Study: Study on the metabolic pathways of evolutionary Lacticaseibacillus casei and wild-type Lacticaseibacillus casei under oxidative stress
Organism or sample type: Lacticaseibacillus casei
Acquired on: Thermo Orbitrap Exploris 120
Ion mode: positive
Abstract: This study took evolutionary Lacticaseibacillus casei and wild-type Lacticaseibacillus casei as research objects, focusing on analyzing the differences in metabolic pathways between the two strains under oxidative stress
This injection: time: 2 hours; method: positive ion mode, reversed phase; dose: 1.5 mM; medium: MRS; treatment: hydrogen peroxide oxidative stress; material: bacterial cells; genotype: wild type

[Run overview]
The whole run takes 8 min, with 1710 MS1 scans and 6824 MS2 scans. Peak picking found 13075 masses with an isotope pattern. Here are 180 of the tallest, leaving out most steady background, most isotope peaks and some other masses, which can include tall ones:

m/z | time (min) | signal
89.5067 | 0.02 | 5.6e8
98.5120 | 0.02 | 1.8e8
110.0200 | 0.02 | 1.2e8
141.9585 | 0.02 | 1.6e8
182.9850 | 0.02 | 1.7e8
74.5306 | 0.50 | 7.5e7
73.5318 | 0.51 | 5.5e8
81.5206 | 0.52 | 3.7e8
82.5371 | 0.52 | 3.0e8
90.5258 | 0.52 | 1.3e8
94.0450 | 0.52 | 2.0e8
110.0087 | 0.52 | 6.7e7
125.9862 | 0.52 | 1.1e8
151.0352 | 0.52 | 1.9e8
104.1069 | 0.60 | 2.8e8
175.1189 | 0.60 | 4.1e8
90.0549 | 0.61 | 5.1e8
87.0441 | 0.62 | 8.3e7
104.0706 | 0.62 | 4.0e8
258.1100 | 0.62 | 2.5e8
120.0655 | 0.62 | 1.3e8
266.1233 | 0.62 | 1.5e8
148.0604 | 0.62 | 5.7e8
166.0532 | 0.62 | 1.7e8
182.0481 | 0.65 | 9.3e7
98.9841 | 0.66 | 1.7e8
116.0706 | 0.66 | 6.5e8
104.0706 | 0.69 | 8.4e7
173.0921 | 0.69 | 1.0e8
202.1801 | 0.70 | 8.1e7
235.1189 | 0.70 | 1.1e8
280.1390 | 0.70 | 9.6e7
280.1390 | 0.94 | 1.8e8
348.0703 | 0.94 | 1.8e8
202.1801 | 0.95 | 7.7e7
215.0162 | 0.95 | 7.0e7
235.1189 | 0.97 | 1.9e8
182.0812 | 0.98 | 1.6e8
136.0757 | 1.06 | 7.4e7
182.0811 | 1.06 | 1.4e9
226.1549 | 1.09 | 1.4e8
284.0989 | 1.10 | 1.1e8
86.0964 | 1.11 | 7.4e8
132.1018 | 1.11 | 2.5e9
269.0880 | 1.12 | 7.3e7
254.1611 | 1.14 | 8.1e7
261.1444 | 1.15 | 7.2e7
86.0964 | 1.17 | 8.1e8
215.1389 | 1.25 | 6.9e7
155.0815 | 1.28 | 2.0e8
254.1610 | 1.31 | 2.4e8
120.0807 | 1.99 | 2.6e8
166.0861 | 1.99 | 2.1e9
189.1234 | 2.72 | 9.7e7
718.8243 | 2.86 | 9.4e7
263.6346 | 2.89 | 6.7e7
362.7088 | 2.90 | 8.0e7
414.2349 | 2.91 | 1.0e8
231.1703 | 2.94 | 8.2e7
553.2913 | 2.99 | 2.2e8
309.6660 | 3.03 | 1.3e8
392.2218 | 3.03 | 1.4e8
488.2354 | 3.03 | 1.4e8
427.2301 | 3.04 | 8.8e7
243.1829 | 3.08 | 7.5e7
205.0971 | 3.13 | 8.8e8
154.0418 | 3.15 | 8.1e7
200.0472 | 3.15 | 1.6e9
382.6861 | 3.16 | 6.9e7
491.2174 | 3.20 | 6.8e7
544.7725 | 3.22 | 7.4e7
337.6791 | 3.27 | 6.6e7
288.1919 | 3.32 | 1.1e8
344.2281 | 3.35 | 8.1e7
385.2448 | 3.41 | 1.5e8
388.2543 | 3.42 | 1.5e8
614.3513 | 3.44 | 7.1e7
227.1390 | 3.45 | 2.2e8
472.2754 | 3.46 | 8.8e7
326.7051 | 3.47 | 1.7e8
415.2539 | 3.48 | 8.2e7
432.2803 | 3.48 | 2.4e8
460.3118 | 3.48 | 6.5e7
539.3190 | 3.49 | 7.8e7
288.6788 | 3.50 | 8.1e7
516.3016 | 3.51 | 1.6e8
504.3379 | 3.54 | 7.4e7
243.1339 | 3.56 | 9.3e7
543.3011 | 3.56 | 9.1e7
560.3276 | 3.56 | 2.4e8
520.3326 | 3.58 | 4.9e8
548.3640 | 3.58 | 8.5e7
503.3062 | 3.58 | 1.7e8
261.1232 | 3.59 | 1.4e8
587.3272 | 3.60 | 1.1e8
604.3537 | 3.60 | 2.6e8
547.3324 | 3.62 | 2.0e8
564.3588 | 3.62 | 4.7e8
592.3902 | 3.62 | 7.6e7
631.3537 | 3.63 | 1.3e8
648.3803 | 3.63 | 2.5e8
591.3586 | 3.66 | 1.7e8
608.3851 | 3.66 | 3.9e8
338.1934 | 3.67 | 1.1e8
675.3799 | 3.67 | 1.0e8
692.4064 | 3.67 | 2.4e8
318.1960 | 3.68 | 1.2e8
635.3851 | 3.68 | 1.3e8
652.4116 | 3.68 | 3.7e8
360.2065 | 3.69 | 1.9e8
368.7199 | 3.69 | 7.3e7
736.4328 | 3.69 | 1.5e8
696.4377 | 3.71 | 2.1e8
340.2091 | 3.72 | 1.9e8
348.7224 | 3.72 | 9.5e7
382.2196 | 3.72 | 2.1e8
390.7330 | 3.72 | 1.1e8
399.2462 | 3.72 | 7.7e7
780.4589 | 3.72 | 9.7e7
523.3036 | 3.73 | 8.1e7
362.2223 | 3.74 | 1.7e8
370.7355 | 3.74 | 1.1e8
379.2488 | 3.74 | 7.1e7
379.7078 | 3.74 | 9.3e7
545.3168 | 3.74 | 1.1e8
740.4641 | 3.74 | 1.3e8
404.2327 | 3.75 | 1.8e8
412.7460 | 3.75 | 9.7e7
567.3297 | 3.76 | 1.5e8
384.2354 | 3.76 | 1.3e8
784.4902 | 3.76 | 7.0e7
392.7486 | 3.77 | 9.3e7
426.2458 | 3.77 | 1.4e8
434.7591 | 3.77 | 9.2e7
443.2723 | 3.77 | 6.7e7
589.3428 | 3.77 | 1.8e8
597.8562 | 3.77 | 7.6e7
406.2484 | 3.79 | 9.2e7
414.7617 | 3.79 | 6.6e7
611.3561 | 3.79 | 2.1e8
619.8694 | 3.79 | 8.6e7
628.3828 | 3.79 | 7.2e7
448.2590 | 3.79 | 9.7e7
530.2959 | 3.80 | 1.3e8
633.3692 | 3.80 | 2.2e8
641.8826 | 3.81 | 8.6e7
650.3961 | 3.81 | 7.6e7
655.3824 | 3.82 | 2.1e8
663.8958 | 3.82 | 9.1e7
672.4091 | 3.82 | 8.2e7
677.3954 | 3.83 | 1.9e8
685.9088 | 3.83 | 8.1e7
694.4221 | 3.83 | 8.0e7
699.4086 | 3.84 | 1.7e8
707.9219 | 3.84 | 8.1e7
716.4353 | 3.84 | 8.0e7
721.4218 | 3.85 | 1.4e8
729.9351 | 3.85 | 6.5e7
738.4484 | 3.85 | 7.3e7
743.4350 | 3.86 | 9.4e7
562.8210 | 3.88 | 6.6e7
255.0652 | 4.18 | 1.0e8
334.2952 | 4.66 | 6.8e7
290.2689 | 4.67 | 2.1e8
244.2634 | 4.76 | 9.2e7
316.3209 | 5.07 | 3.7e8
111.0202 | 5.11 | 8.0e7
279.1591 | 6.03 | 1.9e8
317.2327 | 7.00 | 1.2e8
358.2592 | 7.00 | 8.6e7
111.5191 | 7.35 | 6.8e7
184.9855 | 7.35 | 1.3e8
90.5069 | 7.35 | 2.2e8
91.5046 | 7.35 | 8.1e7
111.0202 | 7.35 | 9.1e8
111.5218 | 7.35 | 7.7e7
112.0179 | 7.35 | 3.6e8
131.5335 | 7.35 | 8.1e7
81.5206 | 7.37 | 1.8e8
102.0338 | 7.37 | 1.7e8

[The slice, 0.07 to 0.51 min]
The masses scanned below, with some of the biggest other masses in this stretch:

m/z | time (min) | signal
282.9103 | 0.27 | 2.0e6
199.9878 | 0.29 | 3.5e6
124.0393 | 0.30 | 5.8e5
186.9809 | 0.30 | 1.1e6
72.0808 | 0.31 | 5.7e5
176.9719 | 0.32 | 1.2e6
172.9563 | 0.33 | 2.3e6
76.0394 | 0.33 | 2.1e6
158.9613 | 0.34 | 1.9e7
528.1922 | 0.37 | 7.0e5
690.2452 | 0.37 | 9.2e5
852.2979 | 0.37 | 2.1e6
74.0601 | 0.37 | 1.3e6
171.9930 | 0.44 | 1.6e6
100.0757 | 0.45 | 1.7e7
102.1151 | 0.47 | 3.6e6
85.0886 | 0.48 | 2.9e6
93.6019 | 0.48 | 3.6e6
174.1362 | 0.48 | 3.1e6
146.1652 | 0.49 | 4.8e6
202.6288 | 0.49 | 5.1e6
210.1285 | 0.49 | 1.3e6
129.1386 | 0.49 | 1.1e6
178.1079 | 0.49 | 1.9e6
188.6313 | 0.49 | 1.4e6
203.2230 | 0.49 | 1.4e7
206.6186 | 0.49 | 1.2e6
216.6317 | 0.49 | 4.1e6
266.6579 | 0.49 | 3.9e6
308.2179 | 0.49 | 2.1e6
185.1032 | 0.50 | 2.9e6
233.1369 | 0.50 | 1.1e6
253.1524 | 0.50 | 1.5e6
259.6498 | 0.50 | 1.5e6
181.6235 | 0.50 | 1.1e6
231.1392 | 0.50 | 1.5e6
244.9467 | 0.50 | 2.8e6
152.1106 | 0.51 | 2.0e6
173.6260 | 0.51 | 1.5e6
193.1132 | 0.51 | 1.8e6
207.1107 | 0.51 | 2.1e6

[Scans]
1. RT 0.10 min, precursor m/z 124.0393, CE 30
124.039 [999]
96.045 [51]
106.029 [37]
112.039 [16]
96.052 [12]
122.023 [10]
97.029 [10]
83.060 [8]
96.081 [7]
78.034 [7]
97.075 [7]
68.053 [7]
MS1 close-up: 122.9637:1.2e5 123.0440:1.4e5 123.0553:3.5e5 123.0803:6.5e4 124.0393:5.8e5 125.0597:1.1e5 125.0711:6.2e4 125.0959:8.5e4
Ion C6H6NO2+, likely [M+H]+ of C6H5NO2; structure open. (p = 0.97).
Annotated peaks: m/z 78.034 C5H4N+ loss of CH2O2 | m/z 96.045 C5H6NO+ loss of CO | m/z 97.029 C5H5O2+ loss of HCN | m/z 106.029 C6H4NO+ loss of H2O | m/z 124.039 C6H6NO2+ (precursor)
Candidates for C6H5NO2 [M+H]+, with the chance of each: Picolinic acid, O=C(O)c1ccccn1: 0.47 | none of these: 0.53

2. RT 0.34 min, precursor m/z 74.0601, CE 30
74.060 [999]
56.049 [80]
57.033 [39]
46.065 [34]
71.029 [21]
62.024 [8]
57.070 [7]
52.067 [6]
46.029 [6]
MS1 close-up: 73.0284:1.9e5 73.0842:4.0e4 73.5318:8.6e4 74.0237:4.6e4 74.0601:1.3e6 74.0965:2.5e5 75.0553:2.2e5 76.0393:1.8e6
Ion C3H8NO+, likely [M+H]+ of C3H7NO; structure open. (p = 0.93).
Annotated peaks: m/z 46.029 CH4NO+ loss of C2H4 | m/z 46.065 C2H8N+ loss of CO | m/z 56.049 C3H6N+ loss of H2O | m/z 57.033 C3H5O+ loss of NH3 | m/z 74.060 C3H8NO+ (precursor)
Candidates for C3H7NO [M+H]+, with the chance of each: Aminoacetone, CC(=O)CN: 0.24 | Propanamide, CCC(N)=O: 0.04 | 3-Aminopropanal, NCCC=O: 0.03 | none of these: 0.69

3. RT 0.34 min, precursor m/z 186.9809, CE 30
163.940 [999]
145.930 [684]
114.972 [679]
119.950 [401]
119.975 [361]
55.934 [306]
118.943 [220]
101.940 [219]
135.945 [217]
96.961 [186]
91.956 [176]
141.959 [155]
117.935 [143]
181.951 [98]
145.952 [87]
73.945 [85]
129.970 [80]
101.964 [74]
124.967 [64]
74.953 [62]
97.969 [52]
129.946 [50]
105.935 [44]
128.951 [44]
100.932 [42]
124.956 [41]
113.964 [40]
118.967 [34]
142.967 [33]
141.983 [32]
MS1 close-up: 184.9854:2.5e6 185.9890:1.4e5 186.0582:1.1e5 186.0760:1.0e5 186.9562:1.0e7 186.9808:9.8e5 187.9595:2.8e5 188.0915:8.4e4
Likely inorganic or metal-containing ion. (p = 0.80) The spectrum may be mixed.

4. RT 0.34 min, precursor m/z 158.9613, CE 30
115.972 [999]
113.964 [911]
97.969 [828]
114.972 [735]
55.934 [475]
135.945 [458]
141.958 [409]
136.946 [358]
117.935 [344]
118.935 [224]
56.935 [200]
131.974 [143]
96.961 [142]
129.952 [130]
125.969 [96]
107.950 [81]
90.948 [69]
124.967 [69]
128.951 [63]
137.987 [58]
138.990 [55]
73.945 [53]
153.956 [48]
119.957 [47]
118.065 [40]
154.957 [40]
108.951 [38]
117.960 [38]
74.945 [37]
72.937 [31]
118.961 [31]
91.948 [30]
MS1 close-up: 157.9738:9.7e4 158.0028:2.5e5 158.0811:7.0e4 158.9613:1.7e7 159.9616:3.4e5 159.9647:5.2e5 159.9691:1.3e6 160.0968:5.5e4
Likely salt cluster ion. (p = 0.80)

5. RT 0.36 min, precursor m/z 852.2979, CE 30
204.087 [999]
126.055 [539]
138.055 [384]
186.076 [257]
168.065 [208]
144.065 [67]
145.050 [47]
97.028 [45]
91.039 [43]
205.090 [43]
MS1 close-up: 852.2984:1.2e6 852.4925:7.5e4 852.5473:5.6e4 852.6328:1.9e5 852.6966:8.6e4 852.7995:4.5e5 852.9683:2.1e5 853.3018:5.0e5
Tentatively 3-Man4GlcNAc, CC(=O)NC1C(O)OC(CO)C(OC2OC(CO)C(O)C(OC3OC(CO)C(O)C(O)C3OC3OC(CO)C(O)C(O)C3OC3OC(CO)C(O)C(O)C3O)C2O)C1O or a related isomer (C32H55NO26, [M+H-H2O]+). (p = 0.53). Likely class: Organooxygen compounds.
Annotated peaks: m/z 91.039 C3H7O3+ | m/z 97.028 C5H5O2+ | m/z 126.055 C6H8NO2+ | m/z 138.055 C7H8NO2+ | m/z 144.065 C6H10NO3+ | m/z 145.050 C6H9O4+ | m/z 168.065 C8H10NO3+ | m/z 186.076 C8H12NO4+ | m/z 204.087 C8H14NO5+

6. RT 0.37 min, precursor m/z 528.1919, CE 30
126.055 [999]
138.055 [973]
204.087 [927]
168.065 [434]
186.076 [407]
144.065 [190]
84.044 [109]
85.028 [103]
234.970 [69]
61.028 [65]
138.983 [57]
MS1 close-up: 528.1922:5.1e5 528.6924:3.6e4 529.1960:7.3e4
Tentatively beta-Galp-(1->4)-Glcp-(1->3)-GalpNAc, CC(=O)NC1C(O)OC(CO)C(O)C1OC1OC(CO)C(OC2OC(CO)C(O)C(O)C2O)C(O)C1O or a related isomer (C20H35NO16, [M+H-H2O]+). (p = 0.52). Likely class: Organooxygen compounds.
Annotated peaks: m/z 61.028 C2H5O2+ | m/z 84.044 C4H6NO+ | m/z 85.028 C4H5O2+ | m/z 126.055 C6H8NO2+ | m/z 138.055 C7H8NO2+ | m/z 144.065 C6H10NO3+ | m/z 168.065 C8H10NO3+ | m/z 186.076 C8H12NO4+ | m/z 204.087 C8H14NO5+

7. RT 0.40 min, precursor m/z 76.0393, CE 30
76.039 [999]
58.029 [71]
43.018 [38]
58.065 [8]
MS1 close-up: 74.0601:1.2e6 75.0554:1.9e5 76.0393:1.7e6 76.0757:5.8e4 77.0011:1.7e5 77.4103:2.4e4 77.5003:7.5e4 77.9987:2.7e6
Tentatively Acetohydroxamic acid, CC(=O)NO (C2H5NO2, [M+H]+). (p = 0.54). Likely class: Carboxylic acids and derivatives.
Annotated peaks: m/z 58.029 C2H4NO+ loss of H2O | m/z 76.039 C2H6NO2+ (precursor)
Candidates for C2H5NO2 [M+H]+, with the chance of each: Acetohydroxamic acid, CC(=O)NO: 0.54 | Glycine, NCC(=O)O: 0.06 | none of these: 0.40

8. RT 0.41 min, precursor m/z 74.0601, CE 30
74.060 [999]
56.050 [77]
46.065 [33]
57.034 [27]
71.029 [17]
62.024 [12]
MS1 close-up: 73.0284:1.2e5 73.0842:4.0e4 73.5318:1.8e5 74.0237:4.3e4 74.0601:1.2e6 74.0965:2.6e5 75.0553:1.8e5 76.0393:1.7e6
Ion C3H8NO+, likely [M+H]+ of C3H7NO; structure open. (p = 0.94).
Annotated peaks: m/z 46.065 C2H8N+ loss of CO | m/z 56.050 C3H6N+ loss of H2O | m/z 57.034 C3H5O+ loss of NH3 | m/z 74.060 C3H8NO+ (precursor)
Candidates for C3H7NO [M+H]+, with the chance of each: Aminoacetone, CC(=O)CN: 0.24 | Propanamide, CCC(N)=O: 0.04 | 3-Aminopropanal, NCCC=O: 0.03 | none of these: 0.69

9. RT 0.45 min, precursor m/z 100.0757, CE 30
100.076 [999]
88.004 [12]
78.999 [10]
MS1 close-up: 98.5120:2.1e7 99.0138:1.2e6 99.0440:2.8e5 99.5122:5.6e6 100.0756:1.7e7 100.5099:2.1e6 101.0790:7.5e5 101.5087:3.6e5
Best ion formula, uncertain: C5H10NO+.

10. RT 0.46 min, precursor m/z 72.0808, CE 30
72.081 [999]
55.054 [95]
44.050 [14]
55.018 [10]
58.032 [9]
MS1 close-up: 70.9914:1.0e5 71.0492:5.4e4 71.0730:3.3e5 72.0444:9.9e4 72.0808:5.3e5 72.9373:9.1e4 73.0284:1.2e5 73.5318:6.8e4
Composition C4H10N+; not identified further. Possibly formed in the source. (p = 1.00).
Annotated peaks: m/z 44.050 C2H6N+ loss of C2H4 | m/z 55.054 C4H7+ loss of NH3 | m/z 72.081 C4H10N+ (precursor)

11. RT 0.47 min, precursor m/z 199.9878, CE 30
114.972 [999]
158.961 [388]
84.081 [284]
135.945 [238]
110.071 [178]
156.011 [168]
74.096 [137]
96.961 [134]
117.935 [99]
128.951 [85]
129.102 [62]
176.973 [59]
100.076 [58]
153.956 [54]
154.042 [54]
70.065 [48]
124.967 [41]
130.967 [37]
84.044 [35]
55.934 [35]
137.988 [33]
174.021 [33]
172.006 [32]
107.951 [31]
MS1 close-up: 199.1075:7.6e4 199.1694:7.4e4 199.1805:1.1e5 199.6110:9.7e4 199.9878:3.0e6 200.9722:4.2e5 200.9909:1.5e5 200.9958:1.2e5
Likely inorganic or metal-containing ion. (p = 0.80)

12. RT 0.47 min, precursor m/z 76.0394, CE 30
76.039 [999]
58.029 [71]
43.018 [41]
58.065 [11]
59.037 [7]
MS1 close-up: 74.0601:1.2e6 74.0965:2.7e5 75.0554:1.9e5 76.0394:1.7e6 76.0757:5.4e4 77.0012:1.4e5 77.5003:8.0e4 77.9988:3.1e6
Tentatively Acetohydroxamic acid, CC(=O)NO (C2H5NO2, [M+H]+). (p = 0.54). Likely class: Carboxylic acids and derivatives.
Annotated peaks: m/z 58.029 C2H4NO+ loss of H2O | m/z 76.039 C2H6NO2+ (precursor)
Candidates for C2H5NO2 [M+H]+, with the chance of each: Acetohydroxamic acid, CC(=O)NO: 0.54 | Glycine, NCC(=O)O: 0.06 | none of these: 0.40

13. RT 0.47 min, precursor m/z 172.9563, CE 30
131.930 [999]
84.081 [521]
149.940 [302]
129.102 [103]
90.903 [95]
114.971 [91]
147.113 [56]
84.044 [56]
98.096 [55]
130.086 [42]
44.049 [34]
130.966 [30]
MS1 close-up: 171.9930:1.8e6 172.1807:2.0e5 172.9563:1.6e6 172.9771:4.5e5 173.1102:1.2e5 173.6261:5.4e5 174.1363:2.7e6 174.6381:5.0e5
Likely inorganic or metal-containing ion. A better scan would help confirm this. (p = 0.78) The spectrum may be mixed.

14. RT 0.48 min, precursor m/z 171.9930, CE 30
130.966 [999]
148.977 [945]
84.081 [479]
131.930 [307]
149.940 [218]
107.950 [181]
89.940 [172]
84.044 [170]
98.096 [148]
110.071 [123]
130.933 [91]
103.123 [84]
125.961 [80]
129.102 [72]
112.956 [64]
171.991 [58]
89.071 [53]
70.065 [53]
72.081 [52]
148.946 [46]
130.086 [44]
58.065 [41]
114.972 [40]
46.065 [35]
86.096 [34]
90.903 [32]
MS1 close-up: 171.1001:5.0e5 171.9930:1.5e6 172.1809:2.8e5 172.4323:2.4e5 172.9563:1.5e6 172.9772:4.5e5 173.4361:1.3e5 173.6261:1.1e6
Likely inorganic or metal-containing ion. (p = 0.80)

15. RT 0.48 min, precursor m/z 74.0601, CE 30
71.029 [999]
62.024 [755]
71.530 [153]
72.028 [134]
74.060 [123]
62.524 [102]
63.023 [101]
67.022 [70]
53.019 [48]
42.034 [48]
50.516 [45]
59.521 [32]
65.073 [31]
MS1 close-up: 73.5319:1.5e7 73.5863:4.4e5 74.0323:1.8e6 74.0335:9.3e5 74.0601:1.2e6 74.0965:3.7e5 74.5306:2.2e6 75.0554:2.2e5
Composition C3H8NO+; not identified further. A better scan would help confirm this. Much of the strong signal is not assigned to this ion. The spectrum may be mixed.

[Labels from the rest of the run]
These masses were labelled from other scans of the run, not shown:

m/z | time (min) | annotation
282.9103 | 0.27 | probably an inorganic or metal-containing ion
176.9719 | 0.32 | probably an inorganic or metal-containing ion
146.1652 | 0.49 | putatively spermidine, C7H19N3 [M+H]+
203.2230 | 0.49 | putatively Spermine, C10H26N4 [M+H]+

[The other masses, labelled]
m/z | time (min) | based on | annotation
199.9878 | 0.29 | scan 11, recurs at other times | probably an inorganic or metal-containing ion (perhaps background, or a peak's tail)
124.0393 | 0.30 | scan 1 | probably C6H5NO2 [M+H]+
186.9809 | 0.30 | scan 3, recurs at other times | probably an inorganic or metal-containing ion (perhaps background, or a peak's tail)
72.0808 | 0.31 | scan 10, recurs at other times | C4H10N+ (perhaps background, or a peak's tail)
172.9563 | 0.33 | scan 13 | probably an inorganic or metal-containing ion
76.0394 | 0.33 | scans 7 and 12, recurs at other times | tentatively Acetohydroxamic acid, C2H5NO2 [M+H]+ (perhaps background, or a peak's tail)
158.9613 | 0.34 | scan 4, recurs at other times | probably a salt cluster ion (perhaps background, or a peak's tail)
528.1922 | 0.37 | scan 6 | tentatively beta-Galp-(1->4)-Glcp-(1->3)-GalpNAc or an isomer, C20H35NO16 [M+H-H2O]+
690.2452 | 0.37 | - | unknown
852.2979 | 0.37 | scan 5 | tentatively 3-Man4GlcNAc or an isomer, C32H55NO26 [M+H-H2O]+
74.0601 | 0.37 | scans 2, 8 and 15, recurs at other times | probably C3H7NO [M+H]+ (perhaps background, or a peak's tail)
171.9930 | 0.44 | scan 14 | probably an inorganic or metal-containing ion
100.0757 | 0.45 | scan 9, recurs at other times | tentatively C5H10NO+ (perhaps background, or a peak's tail)
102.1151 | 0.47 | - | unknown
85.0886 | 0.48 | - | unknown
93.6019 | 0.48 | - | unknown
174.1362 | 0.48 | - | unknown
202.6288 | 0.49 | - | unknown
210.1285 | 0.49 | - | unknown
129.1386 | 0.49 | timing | probably [M+H-NH3]+ of the molecule that gives 146.1652 (putatively spermidine)
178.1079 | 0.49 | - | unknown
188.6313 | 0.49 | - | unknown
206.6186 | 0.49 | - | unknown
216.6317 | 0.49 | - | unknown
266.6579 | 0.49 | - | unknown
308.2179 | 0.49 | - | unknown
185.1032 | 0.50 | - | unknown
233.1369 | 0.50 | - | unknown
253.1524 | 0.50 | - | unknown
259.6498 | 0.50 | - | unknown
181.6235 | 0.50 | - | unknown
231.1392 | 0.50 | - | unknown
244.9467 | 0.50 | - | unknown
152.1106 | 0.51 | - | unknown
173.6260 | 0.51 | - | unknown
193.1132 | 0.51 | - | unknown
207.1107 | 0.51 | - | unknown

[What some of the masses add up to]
- At 0.49 min, 2 masses probably come from one molecule, putatively spermidine (C7H19N3): 146.1652 [M+H]+ and 129.1386 [M+H-NH3]+.